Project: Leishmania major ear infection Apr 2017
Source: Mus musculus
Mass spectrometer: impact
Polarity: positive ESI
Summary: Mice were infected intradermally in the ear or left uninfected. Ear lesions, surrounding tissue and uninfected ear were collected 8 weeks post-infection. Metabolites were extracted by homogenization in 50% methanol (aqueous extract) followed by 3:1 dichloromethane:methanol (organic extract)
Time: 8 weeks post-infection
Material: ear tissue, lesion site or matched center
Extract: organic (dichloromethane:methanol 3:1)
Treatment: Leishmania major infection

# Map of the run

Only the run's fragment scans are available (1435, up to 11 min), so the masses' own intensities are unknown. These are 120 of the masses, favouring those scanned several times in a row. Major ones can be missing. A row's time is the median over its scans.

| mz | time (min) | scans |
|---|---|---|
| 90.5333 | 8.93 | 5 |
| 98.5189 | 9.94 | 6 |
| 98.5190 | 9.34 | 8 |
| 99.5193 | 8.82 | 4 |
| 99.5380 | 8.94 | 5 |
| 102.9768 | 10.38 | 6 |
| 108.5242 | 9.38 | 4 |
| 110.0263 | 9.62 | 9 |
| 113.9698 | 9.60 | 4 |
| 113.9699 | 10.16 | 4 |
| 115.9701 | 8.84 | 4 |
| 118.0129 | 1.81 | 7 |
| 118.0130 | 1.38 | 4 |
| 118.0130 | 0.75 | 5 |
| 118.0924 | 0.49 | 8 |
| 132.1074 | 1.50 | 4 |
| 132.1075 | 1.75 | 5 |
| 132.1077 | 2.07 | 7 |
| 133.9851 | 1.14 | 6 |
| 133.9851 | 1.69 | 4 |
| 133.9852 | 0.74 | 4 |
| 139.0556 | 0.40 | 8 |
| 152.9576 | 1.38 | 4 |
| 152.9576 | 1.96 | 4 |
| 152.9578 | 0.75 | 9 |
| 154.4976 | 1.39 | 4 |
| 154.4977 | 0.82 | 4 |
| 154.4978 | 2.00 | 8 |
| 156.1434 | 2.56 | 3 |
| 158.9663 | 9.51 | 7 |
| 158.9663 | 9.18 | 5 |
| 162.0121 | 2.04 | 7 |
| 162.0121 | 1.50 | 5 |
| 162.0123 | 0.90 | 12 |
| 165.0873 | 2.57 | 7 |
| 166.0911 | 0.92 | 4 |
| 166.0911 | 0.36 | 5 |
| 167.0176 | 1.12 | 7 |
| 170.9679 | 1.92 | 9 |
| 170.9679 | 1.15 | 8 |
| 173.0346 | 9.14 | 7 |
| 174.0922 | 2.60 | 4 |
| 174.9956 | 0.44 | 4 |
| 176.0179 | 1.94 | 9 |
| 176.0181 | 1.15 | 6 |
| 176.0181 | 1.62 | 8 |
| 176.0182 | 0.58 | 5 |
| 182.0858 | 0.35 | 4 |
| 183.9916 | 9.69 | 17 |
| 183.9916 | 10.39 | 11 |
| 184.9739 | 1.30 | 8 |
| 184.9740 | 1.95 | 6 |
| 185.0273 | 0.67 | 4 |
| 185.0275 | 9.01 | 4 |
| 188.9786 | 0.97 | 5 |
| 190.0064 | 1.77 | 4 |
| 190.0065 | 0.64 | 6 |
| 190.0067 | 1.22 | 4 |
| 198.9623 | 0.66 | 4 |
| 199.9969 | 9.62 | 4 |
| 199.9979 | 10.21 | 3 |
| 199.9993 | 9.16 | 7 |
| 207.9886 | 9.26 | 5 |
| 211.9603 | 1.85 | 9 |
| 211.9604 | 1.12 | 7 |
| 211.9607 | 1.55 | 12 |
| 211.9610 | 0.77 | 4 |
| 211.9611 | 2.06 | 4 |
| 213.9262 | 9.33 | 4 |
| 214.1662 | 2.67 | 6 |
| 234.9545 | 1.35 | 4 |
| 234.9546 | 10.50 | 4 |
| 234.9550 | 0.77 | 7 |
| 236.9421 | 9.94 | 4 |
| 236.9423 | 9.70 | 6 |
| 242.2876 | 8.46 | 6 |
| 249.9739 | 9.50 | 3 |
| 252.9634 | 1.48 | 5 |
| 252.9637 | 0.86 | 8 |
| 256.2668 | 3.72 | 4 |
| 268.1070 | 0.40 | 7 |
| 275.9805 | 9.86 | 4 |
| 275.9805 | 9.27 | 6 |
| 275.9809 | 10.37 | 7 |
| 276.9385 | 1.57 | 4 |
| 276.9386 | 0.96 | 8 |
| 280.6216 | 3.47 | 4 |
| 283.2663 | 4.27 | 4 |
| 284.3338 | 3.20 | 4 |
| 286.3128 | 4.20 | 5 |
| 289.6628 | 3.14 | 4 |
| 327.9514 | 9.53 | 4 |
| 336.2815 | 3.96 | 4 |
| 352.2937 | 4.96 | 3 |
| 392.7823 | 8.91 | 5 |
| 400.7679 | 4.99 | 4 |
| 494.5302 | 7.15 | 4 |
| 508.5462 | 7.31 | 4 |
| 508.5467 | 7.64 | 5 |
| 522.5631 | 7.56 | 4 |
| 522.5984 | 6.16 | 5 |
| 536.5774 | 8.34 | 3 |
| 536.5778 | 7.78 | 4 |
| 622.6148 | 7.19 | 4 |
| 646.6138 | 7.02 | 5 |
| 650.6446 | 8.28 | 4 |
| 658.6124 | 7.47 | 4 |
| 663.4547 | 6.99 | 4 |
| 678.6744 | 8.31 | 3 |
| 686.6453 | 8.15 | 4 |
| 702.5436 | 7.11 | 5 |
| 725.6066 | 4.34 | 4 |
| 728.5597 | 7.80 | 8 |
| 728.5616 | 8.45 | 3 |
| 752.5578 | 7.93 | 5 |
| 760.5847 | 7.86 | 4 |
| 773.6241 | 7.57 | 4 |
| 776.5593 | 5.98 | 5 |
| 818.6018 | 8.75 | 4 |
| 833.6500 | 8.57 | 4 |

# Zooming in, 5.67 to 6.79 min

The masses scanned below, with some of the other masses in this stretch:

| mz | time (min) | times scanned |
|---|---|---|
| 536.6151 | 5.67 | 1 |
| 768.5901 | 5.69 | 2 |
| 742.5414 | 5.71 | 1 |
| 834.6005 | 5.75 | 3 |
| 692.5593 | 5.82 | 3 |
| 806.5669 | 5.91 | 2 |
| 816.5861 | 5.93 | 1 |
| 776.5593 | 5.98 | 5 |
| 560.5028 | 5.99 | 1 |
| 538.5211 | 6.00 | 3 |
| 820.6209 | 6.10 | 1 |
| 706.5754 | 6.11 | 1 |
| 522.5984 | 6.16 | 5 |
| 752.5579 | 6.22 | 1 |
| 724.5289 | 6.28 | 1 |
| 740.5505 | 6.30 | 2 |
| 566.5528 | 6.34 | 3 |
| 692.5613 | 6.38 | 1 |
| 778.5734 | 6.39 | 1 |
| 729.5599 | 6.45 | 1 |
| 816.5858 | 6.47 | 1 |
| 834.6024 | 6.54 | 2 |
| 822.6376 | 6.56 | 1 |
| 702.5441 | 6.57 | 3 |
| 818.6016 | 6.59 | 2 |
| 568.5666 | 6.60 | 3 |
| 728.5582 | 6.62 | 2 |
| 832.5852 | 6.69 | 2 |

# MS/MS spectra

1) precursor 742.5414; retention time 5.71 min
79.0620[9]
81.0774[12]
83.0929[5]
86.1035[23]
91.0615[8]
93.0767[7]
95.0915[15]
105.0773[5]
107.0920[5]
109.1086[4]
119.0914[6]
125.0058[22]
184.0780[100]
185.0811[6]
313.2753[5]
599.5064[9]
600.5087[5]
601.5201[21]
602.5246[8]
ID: Best ion formula, uncertain: C41H77NO8P+. (p = 0.83).
Peaks: 601.5201: C39H69O4+ (C2H8NO4P lost); 599.5064: C39H67O4+; 313.2753: C19H37O3+; 184.0780: C12H10NO+

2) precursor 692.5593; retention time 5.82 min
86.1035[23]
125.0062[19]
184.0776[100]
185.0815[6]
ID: [M+H]+ of PC O-30:0, C38H78NO7P. (p = 0.98).
Peaks: 184.0776: C12H10NO+

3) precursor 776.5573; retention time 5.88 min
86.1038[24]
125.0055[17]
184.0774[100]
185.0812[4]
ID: Best ion formula, uncertain: C45H79NO7P+. This scan alone may not settle the call. (p = 0.74).
Peaks: 184.0774: C12H10NO+

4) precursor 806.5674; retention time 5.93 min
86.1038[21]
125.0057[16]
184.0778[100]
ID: C46H81NO8P+; most likely C46H80NO8P as [M+H]+. No structure assigned. (p = 0.90).
Peaks: 184.0778: C12H10NO+

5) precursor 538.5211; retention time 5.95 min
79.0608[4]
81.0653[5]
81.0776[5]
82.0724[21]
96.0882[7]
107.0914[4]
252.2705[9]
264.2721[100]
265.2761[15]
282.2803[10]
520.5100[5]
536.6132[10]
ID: The fragments point to ceramide: Cer 18:1;O2/16:0, C34H67NO3, [M+H]+. Double-bond positions are not determined.
Peaks: 520.5100: C34H66NO2+ (H2O lost); 282.2803: C18H36NO+; 264.2721: C18H34N+; 252.2705: C17H34N+

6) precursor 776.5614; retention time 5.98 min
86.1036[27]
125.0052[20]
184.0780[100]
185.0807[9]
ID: Best ion formula, uncertain: C45H79NO7P+.
Peaks: 184.0780: C12H10NO+

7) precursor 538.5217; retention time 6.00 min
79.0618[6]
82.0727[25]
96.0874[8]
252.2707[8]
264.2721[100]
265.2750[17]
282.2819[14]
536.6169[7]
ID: Cer 18:1;O2/16:0, C34H67NO3, [M+H]+; ceramide by its class-specific fragments.
Peaks: 282.2819: C18H36NO+; 264.2721: C18H34N+; 252.2707: C17H34N+

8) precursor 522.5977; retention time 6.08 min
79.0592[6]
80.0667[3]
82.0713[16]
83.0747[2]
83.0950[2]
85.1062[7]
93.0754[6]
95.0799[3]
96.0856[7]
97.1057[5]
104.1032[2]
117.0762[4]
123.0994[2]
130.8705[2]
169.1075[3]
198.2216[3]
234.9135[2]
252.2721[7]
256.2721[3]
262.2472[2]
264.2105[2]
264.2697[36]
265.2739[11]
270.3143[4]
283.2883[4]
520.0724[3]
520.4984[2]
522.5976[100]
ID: Best ion formula, uncertain: C36H76N+.

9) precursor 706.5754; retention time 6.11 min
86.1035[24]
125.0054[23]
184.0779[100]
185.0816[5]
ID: C39H81NO7P+; most likely C39H80NO7P as [M+H]+. No structure assigned. (p = 0.88).
Peaks: 184.0779: C12H10NO+

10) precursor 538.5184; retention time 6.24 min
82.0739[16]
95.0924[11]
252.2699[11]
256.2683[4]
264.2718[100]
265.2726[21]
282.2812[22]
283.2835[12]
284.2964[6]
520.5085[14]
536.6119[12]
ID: Level 3: Cer 18:1;O2/16:0 | C34H67NO3 | [M+H]+. Double-bond positions are not determined.
Peaks: 520.5085: C34H66NO2+ (H2O lost); 284.2964: C18H38NO+; 282.2812: C18H36NO+; 264.2718: C18H34N+; 252.2699: C17H34N+

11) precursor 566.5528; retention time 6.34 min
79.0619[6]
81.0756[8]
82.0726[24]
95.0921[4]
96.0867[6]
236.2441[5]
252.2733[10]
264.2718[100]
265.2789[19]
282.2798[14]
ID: The fragments point to ceramide: Cer 18:1;O2/18:0, C36H71NO3, [M+H]+. Double-bond positions are not determined.
Peaks: 282.2798: C18H36NO+; 264.2718: C18H34N+

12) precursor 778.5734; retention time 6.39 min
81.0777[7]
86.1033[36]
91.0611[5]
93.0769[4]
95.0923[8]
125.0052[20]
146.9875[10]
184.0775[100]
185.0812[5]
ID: Best ion formula, uncertain: C45H81NO7P+.
Peaks: 184.0775: C12H10NO+

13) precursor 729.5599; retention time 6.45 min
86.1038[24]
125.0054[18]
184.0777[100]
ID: Best ion formula, uncertain: C41H79NO7P+. What was isolated is the M+1 isotope of that ion. (p = 0.75)

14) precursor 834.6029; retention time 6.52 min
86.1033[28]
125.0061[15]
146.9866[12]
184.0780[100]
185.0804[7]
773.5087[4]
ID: [M+H]+ of PC 40:6, C48H84NO8P. (p = 1.00).
Peaks: 184.0780: C12H10NO+

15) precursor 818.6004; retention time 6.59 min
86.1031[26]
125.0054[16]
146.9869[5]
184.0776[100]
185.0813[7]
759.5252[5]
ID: C48H85NO7P+; most likely C48H84NO7P as [M+H]+. No structure assigned. (p = 0.84). Likely class: Glycerophospholipids.
Peaks: 184.0776: C12H10NO+

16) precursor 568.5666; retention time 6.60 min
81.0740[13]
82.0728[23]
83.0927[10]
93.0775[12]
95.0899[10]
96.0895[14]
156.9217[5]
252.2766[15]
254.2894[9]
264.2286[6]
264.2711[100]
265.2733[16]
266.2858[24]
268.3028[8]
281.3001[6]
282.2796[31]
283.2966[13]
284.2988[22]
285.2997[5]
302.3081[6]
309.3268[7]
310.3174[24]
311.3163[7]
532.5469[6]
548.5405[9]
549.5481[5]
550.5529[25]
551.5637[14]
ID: Best ion formula, uncertain: C36H74NO3+. This scan alone may not settle the call.

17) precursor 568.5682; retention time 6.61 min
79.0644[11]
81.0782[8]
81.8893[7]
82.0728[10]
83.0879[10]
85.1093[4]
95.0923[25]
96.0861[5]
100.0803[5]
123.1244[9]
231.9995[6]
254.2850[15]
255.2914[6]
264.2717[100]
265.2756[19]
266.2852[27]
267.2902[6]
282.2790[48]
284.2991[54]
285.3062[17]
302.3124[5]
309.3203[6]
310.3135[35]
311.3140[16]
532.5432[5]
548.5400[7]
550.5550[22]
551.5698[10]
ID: C36H74NO3+; most likely C36H73NO3 as [M+H]+. No structure assigned. (p = 0.96).
Peaks: 550.5550: C36H72NO2+ (H2O lost); 532.5432: C36H70NO+ (2 H2O lost); 310.3135: C20H40NO+; 282.2790: C18H36NO+; 266.2852: C18H36N+; 264.2717: C18H34N+; 254.2850: C17H36N+

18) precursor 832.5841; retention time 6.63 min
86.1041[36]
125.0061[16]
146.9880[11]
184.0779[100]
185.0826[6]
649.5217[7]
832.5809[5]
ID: C48H83NO8P+; most likely C48H82NO8P as [M+H]+. No structure assigned. (p = 0.98). Likely class: Glycerophospholipids.
Peaks: 832.5809: C48H83NO8P+ (precursor); 184.0779: C12H10NO+

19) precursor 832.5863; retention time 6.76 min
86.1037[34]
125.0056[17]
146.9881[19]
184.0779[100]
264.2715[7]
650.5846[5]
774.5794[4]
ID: C48H83NO8P+; most likely C48H82NO8P as [M+H]+. No structure assigned. (p = 0.98).
Peaks: 774.5794: C46H81NO6P+ (C2H2O2 lost); 264.2715: C18H34N+; 184.0779: C12H10NO+

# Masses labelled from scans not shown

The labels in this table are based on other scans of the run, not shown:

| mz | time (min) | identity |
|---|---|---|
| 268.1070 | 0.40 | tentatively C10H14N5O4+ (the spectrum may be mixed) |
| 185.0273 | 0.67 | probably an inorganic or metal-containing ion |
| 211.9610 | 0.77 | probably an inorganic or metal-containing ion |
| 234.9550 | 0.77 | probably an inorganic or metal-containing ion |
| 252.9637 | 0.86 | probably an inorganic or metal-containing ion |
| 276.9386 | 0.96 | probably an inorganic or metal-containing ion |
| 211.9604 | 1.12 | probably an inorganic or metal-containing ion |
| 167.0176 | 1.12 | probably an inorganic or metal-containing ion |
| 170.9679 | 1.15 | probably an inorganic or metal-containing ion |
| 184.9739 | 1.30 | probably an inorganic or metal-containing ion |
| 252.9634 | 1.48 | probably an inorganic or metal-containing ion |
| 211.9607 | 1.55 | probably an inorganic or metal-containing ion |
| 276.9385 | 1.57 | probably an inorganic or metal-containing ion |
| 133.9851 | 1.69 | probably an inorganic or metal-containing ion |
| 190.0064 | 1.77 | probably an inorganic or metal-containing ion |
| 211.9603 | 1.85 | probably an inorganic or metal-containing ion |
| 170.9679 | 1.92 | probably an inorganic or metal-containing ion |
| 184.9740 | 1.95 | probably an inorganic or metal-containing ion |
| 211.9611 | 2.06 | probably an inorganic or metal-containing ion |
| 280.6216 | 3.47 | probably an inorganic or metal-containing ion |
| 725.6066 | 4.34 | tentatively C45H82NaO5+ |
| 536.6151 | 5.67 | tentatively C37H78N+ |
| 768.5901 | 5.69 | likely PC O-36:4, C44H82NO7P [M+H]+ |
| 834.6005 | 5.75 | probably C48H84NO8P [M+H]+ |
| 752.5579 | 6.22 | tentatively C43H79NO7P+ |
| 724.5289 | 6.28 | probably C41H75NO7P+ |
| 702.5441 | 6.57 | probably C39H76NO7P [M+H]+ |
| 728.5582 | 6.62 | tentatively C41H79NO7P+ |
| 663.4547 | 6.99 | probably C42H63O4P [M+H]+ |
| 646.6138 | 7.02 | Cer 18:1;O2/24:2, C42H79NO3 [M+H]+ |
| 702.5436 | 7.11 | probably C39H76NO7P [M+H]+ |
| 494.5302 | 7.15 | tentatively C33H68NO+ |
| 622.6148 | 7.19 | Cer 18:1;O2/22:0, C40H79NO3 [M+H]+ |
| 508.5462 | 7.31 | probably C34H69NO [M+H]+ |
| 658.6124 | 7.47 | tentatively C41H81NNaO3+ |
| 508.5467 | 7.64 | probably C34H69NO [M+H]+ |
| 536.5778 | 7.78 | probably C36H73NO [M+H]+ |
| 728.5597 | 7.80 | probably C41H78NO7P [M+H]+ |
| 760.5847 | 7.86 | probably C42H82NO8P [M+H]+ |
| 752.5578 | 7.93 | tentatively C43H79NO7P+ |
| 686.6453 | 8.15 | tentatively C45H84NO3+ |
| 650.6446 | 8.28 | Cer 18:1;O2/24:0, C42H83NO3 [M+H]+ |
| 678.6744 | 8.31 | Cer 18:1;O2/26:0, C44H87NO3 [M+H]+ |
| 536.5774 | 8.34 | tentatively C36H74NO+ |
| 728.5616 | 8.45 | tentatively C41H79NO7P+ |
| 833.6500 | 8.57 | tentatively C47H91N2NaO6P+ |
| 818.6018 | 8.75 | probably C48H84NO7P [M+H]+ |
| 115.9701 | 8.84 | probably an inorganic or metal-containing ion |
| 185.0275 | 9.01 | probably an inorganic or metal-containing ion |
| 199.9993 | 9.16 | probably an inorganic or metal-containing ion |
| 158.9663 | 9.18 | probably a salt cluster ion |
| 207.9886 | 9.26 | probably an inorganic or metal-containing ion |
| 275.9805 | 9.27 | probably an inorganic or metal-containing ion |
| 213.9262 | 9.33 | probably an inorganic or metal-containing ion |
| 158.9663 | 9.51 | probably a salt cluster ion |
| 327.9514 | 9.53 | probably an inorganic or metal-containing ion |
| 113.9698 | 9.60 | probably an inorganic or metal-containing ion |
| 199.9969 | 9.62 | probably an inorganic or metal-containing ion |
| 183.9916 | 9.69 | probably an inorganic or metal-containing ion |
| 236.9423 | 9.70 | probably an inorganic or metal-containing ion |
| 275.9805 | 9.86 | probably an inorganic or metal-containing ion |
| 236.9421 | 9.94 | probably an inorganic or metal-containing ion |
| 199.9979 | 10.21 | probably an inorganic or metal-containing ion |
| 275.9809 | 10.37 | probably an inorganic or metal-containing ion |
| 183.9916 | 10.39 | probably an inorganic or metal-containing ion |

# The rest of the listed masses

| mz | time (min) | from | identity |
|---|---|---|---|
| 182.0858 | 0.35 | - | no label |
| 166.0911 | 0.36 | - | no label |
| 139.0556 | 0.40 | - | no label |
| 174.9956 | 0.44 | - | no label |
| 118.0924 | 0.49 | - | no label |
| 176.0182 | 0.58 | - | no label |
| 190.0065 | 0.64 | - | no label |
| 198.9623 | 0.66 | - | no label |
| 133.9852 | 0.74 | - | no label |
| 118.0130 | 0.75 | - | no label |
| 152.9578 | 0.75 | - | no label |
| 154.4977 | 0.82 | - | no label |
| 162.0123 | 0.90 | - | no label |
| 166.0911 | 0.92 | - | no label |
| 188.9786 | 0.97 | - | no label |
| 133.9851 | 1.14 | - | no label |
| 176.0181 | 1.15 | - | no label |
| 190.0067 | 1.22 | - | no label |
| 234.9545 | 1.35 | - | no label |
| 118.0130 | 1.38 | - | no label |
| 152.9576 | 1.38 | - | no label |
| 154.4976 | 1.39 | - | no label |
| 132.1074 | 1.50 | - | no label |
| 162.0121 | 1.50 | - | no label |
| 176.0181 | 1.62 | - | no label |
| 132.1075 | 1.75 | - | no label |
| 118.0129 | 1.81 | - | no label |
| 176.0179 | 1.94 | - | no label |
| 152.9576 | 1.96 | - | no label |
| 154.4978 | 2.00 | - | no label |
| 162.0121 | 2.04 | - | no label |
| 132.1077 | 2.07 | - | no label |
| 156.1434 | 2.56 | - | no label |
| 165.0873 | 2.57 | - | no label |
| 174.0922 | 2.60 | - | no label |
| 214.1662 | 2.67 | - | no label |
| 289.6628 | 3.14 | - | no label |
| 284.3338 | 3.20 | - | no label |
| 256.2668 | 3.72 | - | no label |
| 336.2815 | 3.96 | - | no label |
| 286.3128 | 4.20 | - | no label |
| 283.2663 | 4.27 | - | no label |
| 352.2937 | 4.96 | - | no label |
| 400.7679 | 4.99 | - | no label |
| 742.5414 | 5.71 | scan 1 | tentatively C41H77NO8P+ |
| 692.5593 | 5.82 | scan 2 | PC O-30:0, C38H78NO7P [M+H]+ |
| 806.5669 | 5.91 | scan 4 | probably C46H80NO8P [M+H]+ |
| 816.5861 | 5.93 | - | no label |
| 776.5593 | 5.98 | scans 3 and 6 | tentatively C45H79NO7P+ |
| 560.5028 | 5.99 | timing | probably [M+Na]+ of the molecule that gives 538.5211 (Cer 18:1;O2/16:0) |
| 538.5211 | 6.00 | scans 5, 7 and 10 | Cer 18:1;O2/16:0, C34H67NO3 [M+H]+ |
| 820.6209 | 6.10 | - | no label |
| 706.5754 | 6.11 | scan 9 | probably C39H80NO7P [M+H]+ |
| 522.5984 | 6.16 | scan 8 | tentatively C36H76N+ |
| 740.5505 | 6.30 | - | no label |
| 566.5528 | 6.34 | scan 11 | Cer 18:1;O2/18:0, C36H71NO3 [M+H]+ |
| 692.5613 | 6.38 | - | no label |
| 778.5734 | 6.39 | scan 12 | tentatively C45H81NO7P+ |
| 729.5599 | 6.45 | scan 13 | perhaps an isotope peak of C41H79NO7P+ |
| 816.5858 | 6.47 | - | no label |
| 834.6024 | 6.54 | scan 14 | PC 40:6, C48H84NO8P [M+H]+ |
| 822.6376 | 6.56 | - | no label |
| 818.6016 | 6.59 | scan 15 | probably C48H84NO7P [M+H]+ |
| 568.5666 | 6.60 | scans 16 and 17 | probably C36H73NO3 [M+H]+ |
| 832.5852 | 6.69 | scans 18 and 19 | probably C48H82NO8P [M+H]+ |
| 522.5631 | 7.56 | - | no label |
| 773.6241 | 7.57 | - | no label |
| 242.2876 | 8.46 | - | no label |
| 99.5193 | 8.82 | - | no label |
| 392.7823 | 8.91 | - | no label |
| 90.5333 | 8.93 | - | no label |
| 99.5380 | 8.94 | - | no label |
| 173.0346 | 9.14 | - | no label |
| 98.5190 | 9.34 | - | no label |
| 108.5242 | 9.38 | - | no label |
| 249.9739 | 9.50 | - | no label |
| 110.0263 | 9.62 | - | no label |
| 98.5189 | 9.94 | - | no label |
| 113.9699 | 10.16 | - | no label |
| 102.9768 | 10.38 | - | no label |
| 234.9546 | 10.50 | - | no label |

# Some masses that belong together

- At 6.00 min, 2 masses probably come from one molecule, Cer 18:1;O2/16:0 (C34H67NO3): 538.5211 [M+H]+ and 560.5028 [M+Na]+.